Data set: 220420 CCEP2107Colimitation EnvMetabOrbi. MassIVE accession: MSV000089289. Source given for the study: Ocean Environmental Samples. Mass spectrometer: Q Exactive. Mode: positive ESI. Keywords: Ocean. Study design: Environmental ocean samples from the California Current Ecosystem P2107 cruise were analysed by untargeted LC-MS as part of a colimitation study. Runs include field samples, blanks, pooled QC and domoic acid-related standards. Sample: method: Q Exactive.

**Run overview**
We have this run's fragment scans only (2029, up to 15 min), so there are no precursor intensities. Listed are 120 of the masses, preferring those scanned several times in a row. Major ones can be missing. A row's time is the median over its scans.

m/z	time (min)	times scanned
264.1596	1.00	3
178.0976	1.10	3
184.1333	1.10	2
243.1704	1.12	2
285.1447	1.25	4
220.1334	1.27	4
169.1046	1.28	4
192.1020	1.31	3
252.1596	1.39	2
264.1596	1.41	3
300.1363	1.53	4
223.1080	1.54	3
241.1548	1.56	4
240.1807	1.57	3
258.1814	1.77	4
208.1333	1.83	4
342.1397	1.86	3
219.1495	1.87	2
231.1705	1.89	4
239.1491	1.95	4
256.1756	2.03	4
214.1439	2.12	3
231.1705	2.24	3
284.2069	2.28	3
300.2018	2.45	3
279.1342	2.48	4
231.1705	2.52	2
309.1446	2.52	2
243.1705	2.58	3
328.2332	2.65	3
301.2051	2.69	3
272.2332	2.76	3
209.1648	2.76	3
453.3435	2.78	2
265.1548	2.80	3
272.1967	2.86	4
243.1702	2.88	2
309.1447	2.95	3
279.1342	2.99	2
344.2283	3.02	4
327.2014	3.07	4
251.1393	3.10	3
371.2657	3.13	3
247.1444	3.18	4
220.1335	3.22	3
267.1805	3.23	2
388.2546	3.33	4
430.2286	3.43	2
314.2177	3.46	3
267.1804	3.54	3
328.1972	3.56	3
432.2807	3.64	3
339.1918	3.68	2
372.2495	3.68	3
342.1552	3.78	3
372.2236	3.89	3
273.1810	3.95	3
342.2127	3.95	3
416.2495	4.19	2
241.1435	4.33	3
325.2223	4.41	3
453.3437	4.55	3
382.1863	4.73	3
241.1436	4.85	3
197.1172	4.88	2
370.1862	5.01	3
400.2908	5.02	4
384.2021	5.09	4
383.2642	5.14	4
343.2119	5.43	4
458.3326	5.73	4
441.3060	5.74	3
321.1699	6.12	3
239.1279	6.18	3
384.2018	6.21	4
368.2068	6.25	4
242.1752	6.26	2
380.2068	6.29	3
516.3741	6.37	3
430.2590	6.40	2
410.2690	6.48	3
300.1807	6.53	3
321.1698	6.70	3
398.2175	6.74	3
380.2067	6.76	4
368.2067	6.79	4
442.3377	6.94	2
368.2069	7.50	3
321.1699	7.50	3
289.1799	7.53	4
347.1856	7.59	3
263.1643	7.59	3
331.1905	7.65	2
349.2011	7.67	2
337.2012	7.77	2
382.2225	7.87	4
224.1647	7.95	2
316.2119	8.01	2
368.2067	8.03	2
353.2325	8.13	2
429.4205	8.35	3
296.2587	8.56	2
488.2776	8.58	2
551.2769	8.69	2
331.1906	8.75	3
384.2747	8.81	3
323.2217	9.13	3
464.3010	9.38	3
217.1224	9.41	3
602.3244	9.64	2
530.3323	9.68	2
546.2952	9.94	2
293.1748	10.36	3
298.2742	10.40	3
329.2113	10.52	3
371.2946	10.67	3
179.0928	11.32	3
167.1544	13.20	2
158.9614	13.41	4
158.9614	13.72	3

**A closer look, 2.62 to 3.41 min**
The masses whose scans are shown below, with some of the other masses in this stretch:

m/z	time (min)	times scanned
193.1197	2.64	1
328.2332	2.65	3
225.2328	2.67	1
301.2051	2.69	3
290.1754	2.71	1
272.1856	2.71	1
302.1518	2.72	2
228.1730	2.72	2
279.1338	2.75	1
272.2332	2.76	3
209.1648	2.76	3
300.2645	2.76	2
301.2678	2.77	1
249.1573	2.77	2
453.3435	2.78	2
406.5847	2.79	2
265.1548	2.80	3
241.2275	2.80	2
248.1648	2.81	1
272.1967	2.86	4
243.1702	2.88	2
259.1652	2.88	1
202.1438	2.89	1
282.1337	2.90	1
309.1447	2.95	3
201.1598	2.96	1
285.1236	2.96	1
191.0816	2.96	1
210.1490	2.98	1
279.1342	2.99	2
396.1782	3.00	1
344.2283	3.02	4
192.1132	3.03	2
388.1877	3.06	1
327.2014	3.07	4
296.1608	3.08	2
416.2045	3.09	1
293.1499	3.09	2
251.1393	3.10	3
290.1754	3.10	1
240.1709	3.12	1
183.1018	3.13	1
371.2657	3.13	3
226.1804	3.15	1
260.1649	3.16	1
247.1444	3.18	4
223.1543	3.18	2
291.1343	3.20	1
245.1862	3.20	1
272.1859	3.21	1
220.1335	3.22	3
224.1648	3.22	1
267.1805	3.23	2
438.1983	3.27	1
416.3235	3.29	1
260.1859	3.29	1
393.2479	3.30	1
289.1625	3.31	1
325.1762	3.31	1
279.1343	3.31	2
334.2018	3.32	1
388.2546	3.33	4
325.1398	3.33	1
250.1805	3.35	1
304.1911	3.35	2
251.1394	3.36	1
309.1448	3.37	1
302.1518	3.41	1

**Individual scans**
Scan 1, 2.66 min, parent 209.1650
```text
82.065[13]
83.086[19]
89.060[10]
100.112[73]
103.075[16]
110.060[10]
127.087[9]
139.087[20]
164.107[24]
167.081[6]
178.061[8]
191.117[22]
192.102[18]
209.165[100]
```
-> Composition C12H21N2O+; not identified further. Confidence 0.91.
Peaks: 82.065: C5H8N+; 83.086: C6H11+; 100.112: C6H14N+; 110.060: C6H8NO+ (loss of C6H13N); 127.087: C6H11N2O+ (loss of C6H10); 139.087: C7H11N2O+ (loss of C5H10); 164.107: C10H14NO+ (loss of C2H7N); 209.165: C12H21N2O+ (precursor)

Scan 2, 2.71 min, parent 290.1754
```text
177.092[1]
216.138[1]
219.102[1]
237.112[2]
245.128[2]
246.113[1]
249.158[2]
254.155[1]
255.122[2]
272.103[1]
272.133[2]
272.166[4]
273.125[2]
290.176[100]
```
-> Tentative composition C17H24NO3+.

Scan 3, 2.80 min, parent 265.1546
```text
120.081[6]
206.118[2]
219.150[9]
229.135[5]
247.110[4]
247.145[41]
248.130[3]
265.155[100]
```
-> Composition C14H21N2O3+; not identified further. Confidence 1.00.
Peaks: 120.081: C8H10N+; 206.118: C12H16NO2+ (loss of C2H5NO); 219.150: C13H19N2O+ (loss of CH2O2); 229.135: C14H17N2O+ (loss of 2 H2O); 247.145: C14H19N2O2+ (loss of H2O); 265.155: C14H21N2O3+ (precursor)

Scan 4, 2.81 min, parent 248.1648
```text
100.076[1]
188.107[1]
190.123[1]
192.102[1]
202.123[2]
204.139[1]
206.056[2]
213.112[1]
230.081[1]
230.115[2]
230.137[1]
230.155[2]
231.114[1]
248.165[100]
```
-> Composition C15H22NO2+; not identified further. Confidence 1.00.
Peaks: 100.076: C5H10NO+; 188.107: C12H14NO+ (loss of C3H8O); 190.123: C12H16NO+ (loss of C3H6O); 192.102: C11H14NO2+ (loss of C4H8); 202.123: C13H16NO+ (loss of C2H6O); 204.139: C13H18NO+ (loss of C2H4O); 230.155: C15H20NO+ (loss of H2O); 248.165: C15H22NO2+ (precursor)

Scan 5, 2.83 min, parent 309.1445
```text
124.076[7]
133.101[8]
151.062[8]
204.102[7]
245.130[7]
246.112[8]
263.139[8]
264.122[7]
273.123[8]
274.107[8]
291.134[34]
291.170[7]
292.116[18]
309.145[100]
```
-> Composition C15H21N2O5+; not identified further. Confidence 1.00.
Peaks: 124.076: C7H10NO+; 204.102: C12H14NO2+; 245.130: C14H17N2O2+ (loss of CH2O2 + H2O); 246.112: C14H16NO3+ (loss of CH5NO2); 263.139: C14H19N2O3+ (loss of CH2O2); 273.123: C15H17N2O3+ (loss of 2 H2O); 291.134: C15H19N2O4+ (loss of H2O); 309.145: C15H21N2O5+ (precursor)

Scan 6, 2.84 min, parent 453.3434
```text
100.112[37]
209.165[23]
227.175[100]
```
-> Composition C24H45N4O4+; not identified further. Confidence 0.91.
Peaks: 100.112: C6H14N+; 209.165: C12H21N2O+; 227.175: C12H23N2O2+

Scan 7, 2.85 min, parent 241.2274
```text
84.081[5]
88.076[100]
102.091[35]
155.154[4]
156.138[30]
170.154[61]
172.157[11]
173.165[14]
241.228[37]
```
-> Composition C14H29N2O+; not identified further. Confidence 0.93.
Peaks: 84.081: C5H10N+; 88.076: C4H10NO+; 102.091: C5H12NO+; 155.154: C9H19N2+ (loss of C5H10O); 156.138: C9H18NO+ (loss of C5H11N); 170.154: C10H20NO+ (loss of C4H9N); 173.165: C9H21N2O+ (loss of C5H8); 241.228: C14H29N2O+ (precursor)

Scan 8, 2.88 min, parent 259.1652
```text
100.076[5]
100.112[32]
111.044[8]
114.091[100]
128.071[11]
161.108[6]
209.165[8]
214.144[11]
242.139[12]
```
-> Ion C12H23N2O4+, likely [M+H]+ of C12H22N2O4; structure open. Confidence 0.96.
Peaks: 100.076: C5H10NO+; 100.112: C6H14N+; 111.044: C6H7O2+; 114.091: C6H12NO+; 128.071: C6H10NO2+; 161.108: C10H13N2+; 214.144: C11H20NO3+ (loss of CH3NO); 242.139: C12H20NO4+ (loss of NH3)

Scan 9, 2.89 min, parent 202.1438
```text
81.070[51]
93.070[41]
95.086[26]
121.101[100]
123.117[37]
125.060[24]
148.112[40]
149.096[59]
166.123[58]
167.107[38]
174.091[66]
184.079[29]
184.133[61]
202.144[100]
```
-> Ion C10H20NO3+, likely [M+H]+ of C10H19NO3; structure open. Confidence 0.91.
Peaks: 81.070: C6H9+; 93.070: C7H9+; 95.086: C7H11+; 123.117: C9H15+ (loss of CH5NO3); 125.060: C7H9O2+; 148.112: C10H14N+ (loss of 3 H2O); 149.096: C10H13O+ (loss of 2 H2O + NH3); 166.123: C10H16NO+ (loss of 2 H2O); 167.107: C10H15O2+ (loss of H2O + NH3); 184.133: C10H18NO2+ (loss of H2O); 202.144: C10H20NO3+ (precursor)

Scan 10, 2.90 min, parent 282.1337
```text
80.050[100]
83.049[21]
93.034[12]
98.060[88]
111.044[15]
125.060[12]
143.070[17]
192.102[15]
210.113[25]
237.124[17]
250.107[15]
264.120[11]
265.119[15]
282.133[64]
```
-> Composition C14H20NO5+; not identified further. Confidence 0.99.
Peaks: 80.050: C5H6N+; 83.049: C5H7O+; 93.034: C6H5O+; 98.060: C5H8NO+; 111.044: C6H7O2+; 125.060: C7H9O2+; 143.070: C7H11O3+; 192.102: C11H14NO2+ (loss of C3H6O3); 210.113: C11H16NO3+ (loss of C3H4O2); 250.107: C13H16NO4+ (loss of CH4O); 282.133: C14H20NO5+ (precursor)

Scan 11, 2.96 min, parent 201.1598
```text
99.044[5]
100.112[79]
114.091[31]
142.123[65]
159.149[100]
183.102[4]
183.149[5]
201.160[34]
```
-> N,n'-diacetyl-1,6-diaminohexane, C10H20N2O2, [M+H]+, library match (level 2). SMILES CC(=O)NCCCCCCNC(C)=O. Belongs to Organic acids and derivatives > Carboxylic acids and derivatives.
Peaks: 100.112: C6H14N+; 142.123: C8H16NO+ (*CCCCCCNC(C)=O); 159.149: C8H19N2O+ (loss of C2H2O); 183.149: C10H19N2O+ (loss of H2O); 201.160: C10H21N2O2+ (precursor)

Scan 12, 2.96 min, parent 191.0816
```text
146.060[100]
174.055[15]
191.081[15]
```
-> Composition C10H11N2O2+; not identified further. Confidence 1.00.
Peaks: 146.060: C9H8NO+ (loss of CH3NO); 174.055: C10H8NO2+ (loss of NH3); 191.081: C10H11N2O2+ (precursor)

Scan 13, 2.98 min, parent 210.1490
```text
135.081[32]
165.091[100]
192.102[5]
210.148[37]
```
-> Composition C12H20NO2+; not identified further. Confidence 1.00.
Peaks: 135.081: C9H11O+ (loss of C3H9NO); 165.091: C10H13O2+ (loss of C2H7N); 210.148: C12H20NO2+ (precursor)

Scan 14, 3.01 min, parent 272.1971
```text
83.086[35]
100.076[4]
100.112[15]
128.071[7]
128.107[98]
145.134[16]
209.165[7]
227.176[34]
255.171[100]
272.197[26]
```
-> Composition C13H26N3O3+; not identified further. Confidence 0.96. Likely class: Carboxylic acids and derivatives.
Peaks: 83.086: C6H11+; 100.076: C5H10NO+; 100.112: C6H14N+; 128.071: C6H10NO2+; 128.107: C7H14NO+; 145.134: C7H17N2O+; 209.165: C12H21N2O+ (loss of CH5NO2); 227.176: C12H23N2O2+ (loss of CH3NO); 255.171: C13H23N2O3+ (loss of NH3); 272.197: C13H26N3O3+ (precursor)

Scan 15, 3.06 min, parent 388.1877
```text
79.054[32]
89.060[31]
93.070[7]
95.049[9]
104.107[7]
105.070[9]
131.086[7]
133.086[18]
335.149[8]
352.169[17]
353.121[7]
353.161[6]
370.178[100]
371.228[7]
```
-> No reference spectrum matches. Formula candidates: C18H31NO6P+, score 0.28. Losses from the precursor: H2O to 370.178. Low-mass fragments fit 131.086 C10H11+, 105.070 C8H9+, 104.107 C5H14NO+, 95.049 C6H7O+, 93.070 C7H9+, 89.060 C4H9O2+, 79.054 C6H7+. Often a marker: 89.060 (polyethylene glycol unit); isomers are possible.

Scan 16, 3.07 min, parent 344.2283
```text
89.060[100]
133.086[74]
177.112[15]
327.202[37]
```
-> Best structure, with high confidence: heptaethylene glycol, OCCOCCOCCOCCOCCOCCOCCO (C14H30O8, [M+NH4]+). Confidence 0.96. Likely class: Organooxygen compounds.
Peaks: 89.060: C4H9O2+ (*CCOCCO); 177.112: C8H17O4+ (*CCOCCOCCOCCO); 327.202: C14H31O8+ (loss of NH3)
Chance of each structure for C14H30O8 [M+NH4]+: heptaethylene glycol, OCCOCCOCCOCCOCCOCCOCCO 96%; other 4%

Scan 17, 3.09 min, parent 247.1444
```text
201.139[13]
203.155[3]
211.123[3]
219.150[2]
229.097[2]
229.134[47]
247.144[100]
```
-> Composition C14H19N2O2+; not identified further. Confidence 1.00.
Peaks: 201.139: C13H17N2+ (loss of CH2O2); 203.155: C13H19N2+ (loss of CO2); 211.123: C14H15N2+ (loss of 2 H2O); 219.150: C13H19N2O+ (loss of CO); 229.134: C14H17N2O+ (loss of H2O); 247.144: C14H19N2O2+ (precursor)

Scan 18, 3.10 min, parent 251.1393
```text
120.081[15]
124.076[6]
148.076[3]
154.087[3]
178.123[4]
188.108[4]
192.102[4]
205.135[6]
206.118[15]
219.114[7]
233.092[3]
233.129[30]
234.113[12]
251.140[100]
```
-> Ion C13H19N2O3+, likely [M+H]+ of C13H18N2O3; structure open. Confidence 0.84. Likely class: Carboxylic acids and derivatives.
Peaks: 120.081: C8H10N+; 124.076: C7H10NO+; 148.076: C9H10NO+; 154.087: C8H12NO2+ (loss of C5H7NO); 178.123: C11H16NO+ (loss of C2H3NO2); 188.108: C12H14NO+ (loss of CH5NO2); 192.102: C11H14NO2+ (loss of C2H5NO); 206.118: C12H16NO2+ (loss of CH3NO); 233.129: C13H17N2O2+ (loss of H2O); 234.113: C13H16NO3+ (loss of NH3); 251.140: C13H19N2O3+ (precursor)

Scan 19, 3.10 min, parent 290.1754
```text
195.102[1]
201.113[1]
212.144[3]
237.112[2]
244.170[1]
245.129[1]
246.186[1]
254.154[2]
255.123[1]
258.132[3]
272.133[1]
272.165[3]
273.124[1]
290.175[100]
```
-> Composition C17H24NO3+; not identified further. Confidence 1.00.
Peaks: 195.102: C11H15O3+ (loss of C6H9N); 212.144: C15H18N+ (loss of C2H6O3); 244.170: C16H22NO+ (loss of CH2O2); 246.186: C16H24NO+ (loss of CO2); 254.154: C17H20NO+ (loss of 2 H2O); 272.165: C17H22NO2+ (loss of H2O); 290.175: C17H24NO3+ (precursor)

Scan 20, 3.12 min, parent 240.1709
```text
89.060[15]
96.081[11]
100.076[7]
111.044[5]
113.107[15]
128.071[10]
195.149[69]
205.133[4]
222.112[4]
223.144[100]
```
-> Composition C12H22N3O2+; not identified further. Confidence 1.00.
Peaks: 96.081: C6H10N+; 100.076: C5H10NO+; 111.044: C6H7O2+; 113.107: C6H13N2+; 128.071: C6H10NO2+; 195.149: C11H19N2O+ (loss of CH3NO); 205.133: C12H17N2O+ (loss of H2O + NH3); 223.144: C12H19N2O2+ (loss of NH3)
Chance of each structure for C12H21N3O2 [M+H]+: N#CCCCCCNC(=O)CCCCC(N)=O (in silico) 15%; other 85%

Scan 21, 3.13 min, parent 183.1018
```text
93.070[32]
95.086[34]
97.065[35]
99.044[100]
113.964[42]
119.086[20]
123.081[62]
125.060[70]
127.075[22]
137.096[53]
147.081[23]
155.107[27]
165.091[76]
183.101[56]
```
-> Composition C10H15O3+; not identified further. Confidence 1.00.
Peaks: 93.070: C7H9+ (loss of C3H6O3); 95.086: C7H11+ (loss of C3H4O3); 97.065: C6H9O+ (loss of C4H6O2); 99.044: C5H7O2+ (loss of C5H8O); 119.086: C9H11+ (loss of CH2O2 + H2O); 123.081: C8H11O+ (loss of C2H4O2); 125.060: C7H9O2+ (loss of C3H6O); 127.075: C7H11O2+ (loss of C3H4O); 137.096: C9H13O+ (loss of CH2O2); 147.081: C10H11O+ (loss of 2 H2O); 155.107: C9H15O2+ (loss of CO); 165.091: C10H13O2+ (loss of H2O); 183.101: C10H15O3+ (precursor)

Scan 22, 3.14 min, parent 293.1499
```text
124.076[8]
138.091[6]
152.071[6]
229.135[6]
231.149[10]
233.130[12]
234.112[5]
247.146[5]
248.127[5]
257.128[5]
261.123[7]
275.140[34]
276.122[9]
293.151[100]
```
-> Composition C15H21N2O4+; not identified further. Confidence 1.00.
Peaks: 124.076: C7H10NO+; 138.091: C8H12NO+; 152.071: C8H10NO2+; 231.149: C14H19N2O+ (loss of CH2O3); 233.130: C13H17N2O2+ (loss of C2H4O2); 234.112: C13H16NO3+ (loss of C2H5NO); 257.128: C15H17N2O2+ (loss of 2 H2O); 261.123: C14H17N2O3+ (loss of CH4O); 275.140: C15H19N2O3+ (loss of H2O); 293.151: C15H21N2O4+ (precursor)

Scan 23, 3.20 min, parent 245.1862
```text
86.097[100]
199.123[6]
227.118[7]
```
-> Ion C12H25N2O3+, likely [M+H]+ of C12H24N2O3; structure open. Confidence 0.98. Likely class: Carboxylic acids and derivatives.
Peaks: 86.097: C5H12N+

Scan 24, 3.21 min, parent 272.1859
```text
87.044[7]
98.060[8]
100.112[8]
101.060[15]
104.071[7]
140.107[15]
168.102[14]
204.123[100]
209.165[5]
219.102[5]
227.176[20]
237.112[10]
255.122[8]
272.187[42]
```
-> Tentative composition C14H26NO4+. Confidence 0.80.
Peaks: 87.044: C4H7O2+; 98.060: C5H8NO+; 100.112: C6H14N+; 101.060: C5H9O2+; 104.071: C4H10NO2+; 140.107: C8H14NO+; 168.102: C9H14NO2+; 204.123: C9H18NO4+ (loss of C5H8); 272.187: C14H26NO4+ (precursor)

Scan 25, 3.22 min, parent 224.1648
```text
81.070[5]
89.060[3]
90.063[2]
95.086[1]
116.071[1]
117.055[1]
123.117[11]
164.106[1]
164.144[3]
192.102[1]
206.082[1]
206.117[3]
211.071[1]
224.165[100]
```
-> Tentative composition C13H22NO2+. Confidence 0.89.
Peaks: 81.070: C6H9+; 95.086: C7H11+; 116.071: C5H10NO2+; 123.117: C9H15+; 164.106: C10H14NO+ (loss of C3H8O); 164.144: C11H18N+ (loss of C2H4O2); 224.165: C13H22NO2+ (precursor)

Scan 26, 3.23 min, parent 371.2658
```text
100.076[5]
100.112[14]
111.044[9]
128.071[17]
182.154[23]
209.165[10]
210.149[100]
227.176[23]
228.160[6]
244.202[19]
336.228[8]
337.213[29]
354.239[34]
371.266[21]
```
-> Composition C18H35N4O4+; not identified further. Confidence 1.00.
Peaks: 100.076: C5H10NO+; 100.112: C6H14N+; 111.044: C6H7O2+; 128.071: C6H10NO2+; 182.154: C11H20NO+; 209.165: C12H21N2O+; 210.149: C12H20NO2+; 227.176: C12H23N2O2+; 228.160: C12H22NO3+; 244.202: C12H26N3O2+; 336.228: C18H30N3O3+ (loss of H2O + NH3); 354.239: C18H32N3O4+ (loss of NH3); 371.266: C18H35N4O4+ (precursor)

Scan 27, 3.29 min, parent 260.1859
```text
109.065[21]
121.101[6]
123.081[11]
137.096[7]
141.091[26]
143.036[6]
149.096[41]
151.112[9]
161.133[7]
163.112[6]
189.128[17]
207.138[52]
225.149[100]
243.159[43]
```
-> Ion C13H26NO4+, likely [M+NH4]+ of C13H22O4; structure open. Confidence 0.99.
Peaks: 109.065: C7H9O+; 123.081: C8H11O+; 137.096: C9H13O+; 141.091: C8H13O2+; 149.096: C10H13O+; 151.112: C10H15O+; 161.133: C12H17+; 163.112: C11H15O+; 189.128: C13H17O+; 207.138: C13H19O2+ (loss of 2 H2O + NH3); 225.149: C13H21O3+ (loss of H2O + NH3); 243.159: C13H23O4+ (loss of NH3)

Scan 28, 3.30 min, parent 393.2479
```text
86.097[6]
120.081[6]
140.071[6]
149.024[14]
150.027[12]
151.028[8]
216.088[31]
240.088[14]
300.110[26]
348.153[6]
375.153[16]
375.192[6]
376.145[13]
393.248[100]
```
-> Composition C18H34N4NaO4+; not identified further. This ion alone may not settle the call.

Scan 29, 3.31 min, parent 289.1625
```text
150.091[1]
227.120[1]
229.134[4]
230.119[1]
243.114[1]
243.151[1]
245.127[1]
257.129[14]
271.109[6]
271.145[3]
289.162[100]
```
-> Composition C12H26NaO6+; not identified further. This ion alone may not settle the call.

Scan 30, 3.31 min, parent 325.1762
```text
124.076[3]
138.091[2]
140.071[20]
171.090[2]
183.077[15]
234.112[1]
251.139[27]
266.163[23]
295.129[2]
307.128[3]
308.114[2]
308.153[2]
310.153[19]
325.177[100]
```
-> Tentative composition C16H25N2O5+. Confidence 0.69.
Peaks: 124.076: C7H10NO+; 138.091: C8H12NO+; 140.071: C7H10NO2+; 183.077: C8H11N2O3+; 234.112: C13H16NO3+ (loss of C3H9NO2); 251.139: C13H19N2O3+ (loss of C3H6O2); 266.163: C14H22N2O3+•; 295.129: C14H19N2O5+ (loss of C2H6); 310.153: C15H22N2O5+•; 325.177: C16H25N2O5+ (precursor)

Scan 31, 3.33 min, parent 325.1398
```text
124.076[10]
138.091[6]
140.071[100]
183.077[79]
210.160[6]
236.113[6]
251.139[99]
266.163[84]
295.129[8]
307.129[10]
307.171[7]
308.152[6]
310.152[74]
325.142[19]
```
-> Composition C15H21N2O6+; not identified further. Confidence 0.98.
Peaks: 124.076: C7H10NO+; 138.091: C8H12NO+; 140.071: C7H10NO2+; 183.077: C8H11N2O3+; 236.113: C9H18NO6+ (loss of C6H3N); 251.139: C13H19N2O3+ (loss of C2H2O3); 295.129: C14H19N2O5+ (loss of CH2O); 307.129: C15H19N2O5+ (loss of H2O); 325.142: C15H21N2O6+ (precursor)

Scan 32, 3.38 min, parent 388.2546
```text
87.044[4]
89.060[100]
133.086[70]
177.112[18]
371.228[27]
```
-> Best structure, with high confidence: Octaethylene glycol, OCCOCCOCCOCCOCCOCCOCCOCCO (C16H34O9, [M+NH4]+). Confidence 0.91.
Peaks: 87.044: C4H7O2+; 89.060: C4H9O2+ (*CCOCCO); 177.112: C8H17O4+ (*CCOCCOCCOCCO); 371.228: C16H35O9+ (loss of NH3)
Chance of each structure for C16H34O9 [M+NH4]+: Octaethylene glycol, OCCOCCOCCOCCOCCOCCOCCOCCO 91%; other 9%

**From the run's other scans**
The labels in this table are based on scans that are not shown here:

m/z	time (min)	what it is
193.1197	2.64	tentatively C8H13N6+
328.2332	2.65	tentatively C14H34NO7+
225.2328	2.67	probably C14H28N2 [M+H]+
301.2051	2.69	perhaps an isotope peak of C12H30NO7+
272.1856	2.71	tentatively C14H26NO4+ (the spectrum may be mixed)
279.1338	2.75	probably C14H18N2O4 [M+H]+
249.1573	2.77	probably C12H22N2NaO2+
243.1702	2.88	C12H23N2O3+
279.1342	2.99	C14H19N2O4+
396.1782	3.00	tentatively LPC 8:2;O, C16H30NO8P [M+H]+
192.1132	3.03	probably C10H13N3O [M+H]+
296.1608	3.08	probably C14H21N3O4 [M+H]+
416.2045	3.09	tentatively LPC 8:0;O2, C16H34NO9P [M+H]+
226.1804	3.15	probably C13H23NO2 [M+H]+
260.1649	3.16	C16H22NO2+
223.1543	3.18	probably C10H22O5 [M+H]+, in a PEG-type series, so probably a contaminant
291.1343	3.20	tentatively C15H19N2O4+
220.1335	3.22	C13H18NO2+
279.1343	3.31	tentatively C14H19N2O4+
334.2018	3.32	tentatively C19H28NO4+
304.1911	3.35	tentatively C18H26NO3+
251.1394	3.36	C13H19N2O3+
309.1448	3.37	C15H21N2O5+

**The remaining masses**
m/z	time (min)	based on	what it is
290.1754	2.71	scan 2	tentatively C17H24NO3+
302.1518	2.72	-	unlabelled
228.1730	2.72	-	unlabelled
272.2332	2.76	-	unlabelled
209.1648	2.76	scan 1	C12H21N2O+
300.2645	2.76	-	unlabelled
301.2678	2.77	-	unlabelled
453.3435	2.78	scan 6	C24H45N4O4+
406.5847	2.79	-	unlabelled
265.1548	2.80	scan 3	C14H21N2O3+
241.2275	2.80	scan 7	C14H29N2O+
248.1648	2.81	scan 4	C15H22NO2+
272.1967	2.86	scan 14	C13H26N3O3+
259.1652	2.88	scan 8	probably C12H22N2O4 [M+H]+
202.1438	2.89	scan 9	probably C10H19NO3 [M+H]+
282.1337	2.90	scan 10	C14H20NO5+
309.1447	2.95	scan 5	C15H21N2O5+
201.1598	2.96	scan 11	putatively N,n'-diacetyl-1,6-diaminohexane, C10H20N2O2 [M+H]+
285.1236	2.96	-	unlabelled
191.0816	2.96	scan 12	C10H11N2O2+
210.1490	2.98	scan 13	C12H20NO2+
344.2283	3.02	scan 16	heptaethylene glycol, C14H30O8 [M+NH4]+, usually a lab contaminant
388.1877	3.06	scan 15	unlabelled
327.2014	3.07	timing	probably [M+H]+ of the molecule that gives 344.2283 (heptaethylene glycol), usually a lab contaminant
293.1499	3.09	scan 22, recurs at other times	C15H21N2O4+ (perhaps background, or a peak's tail)
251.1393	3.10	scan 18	probably C13H18N2O3 [M+H]+
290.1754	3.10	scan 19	C17H24NO3+
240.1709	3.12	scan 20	C12H22N3O2+
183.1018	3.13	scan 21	C10H15O3+
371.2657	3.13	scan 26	C18H35N4O4+
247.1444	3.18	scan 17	C14H19N2O2+
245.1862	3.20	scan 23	probably C12H24N2O3 [M+H]+
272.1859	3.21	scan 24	tentatively C14H26NO4+
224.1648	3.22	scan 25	tentatively C13H22NO2+
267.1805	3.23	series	probably a PEG-type polymer or detergent, in a series 44.026 Da apart in neutral mass
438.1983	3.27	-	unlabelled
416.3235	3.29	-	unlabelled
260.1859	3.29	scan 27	probably C13H22O4 [M+NH4]+
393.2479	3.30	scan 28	probably C18H34N4NaO4+
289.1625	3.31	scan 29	probably C12H26NaO6+
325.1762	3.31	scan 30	tentatively C16H25N2O5+
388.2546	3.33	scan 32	Octaethylene glycol, C16H34O9 [M+NH4]+, usually a lab contaminant
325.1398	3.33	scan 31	C15H21N2O6+
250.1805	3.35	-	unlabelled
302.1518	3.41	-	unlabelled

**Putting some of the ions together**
- At 3.02 min, 2 masses probably come from one molecule, heptaethylene glycol (C14H30O8), usually a lab contaminant: 344.2283 [M+NH4]+ and 327.2014 [M+H]+.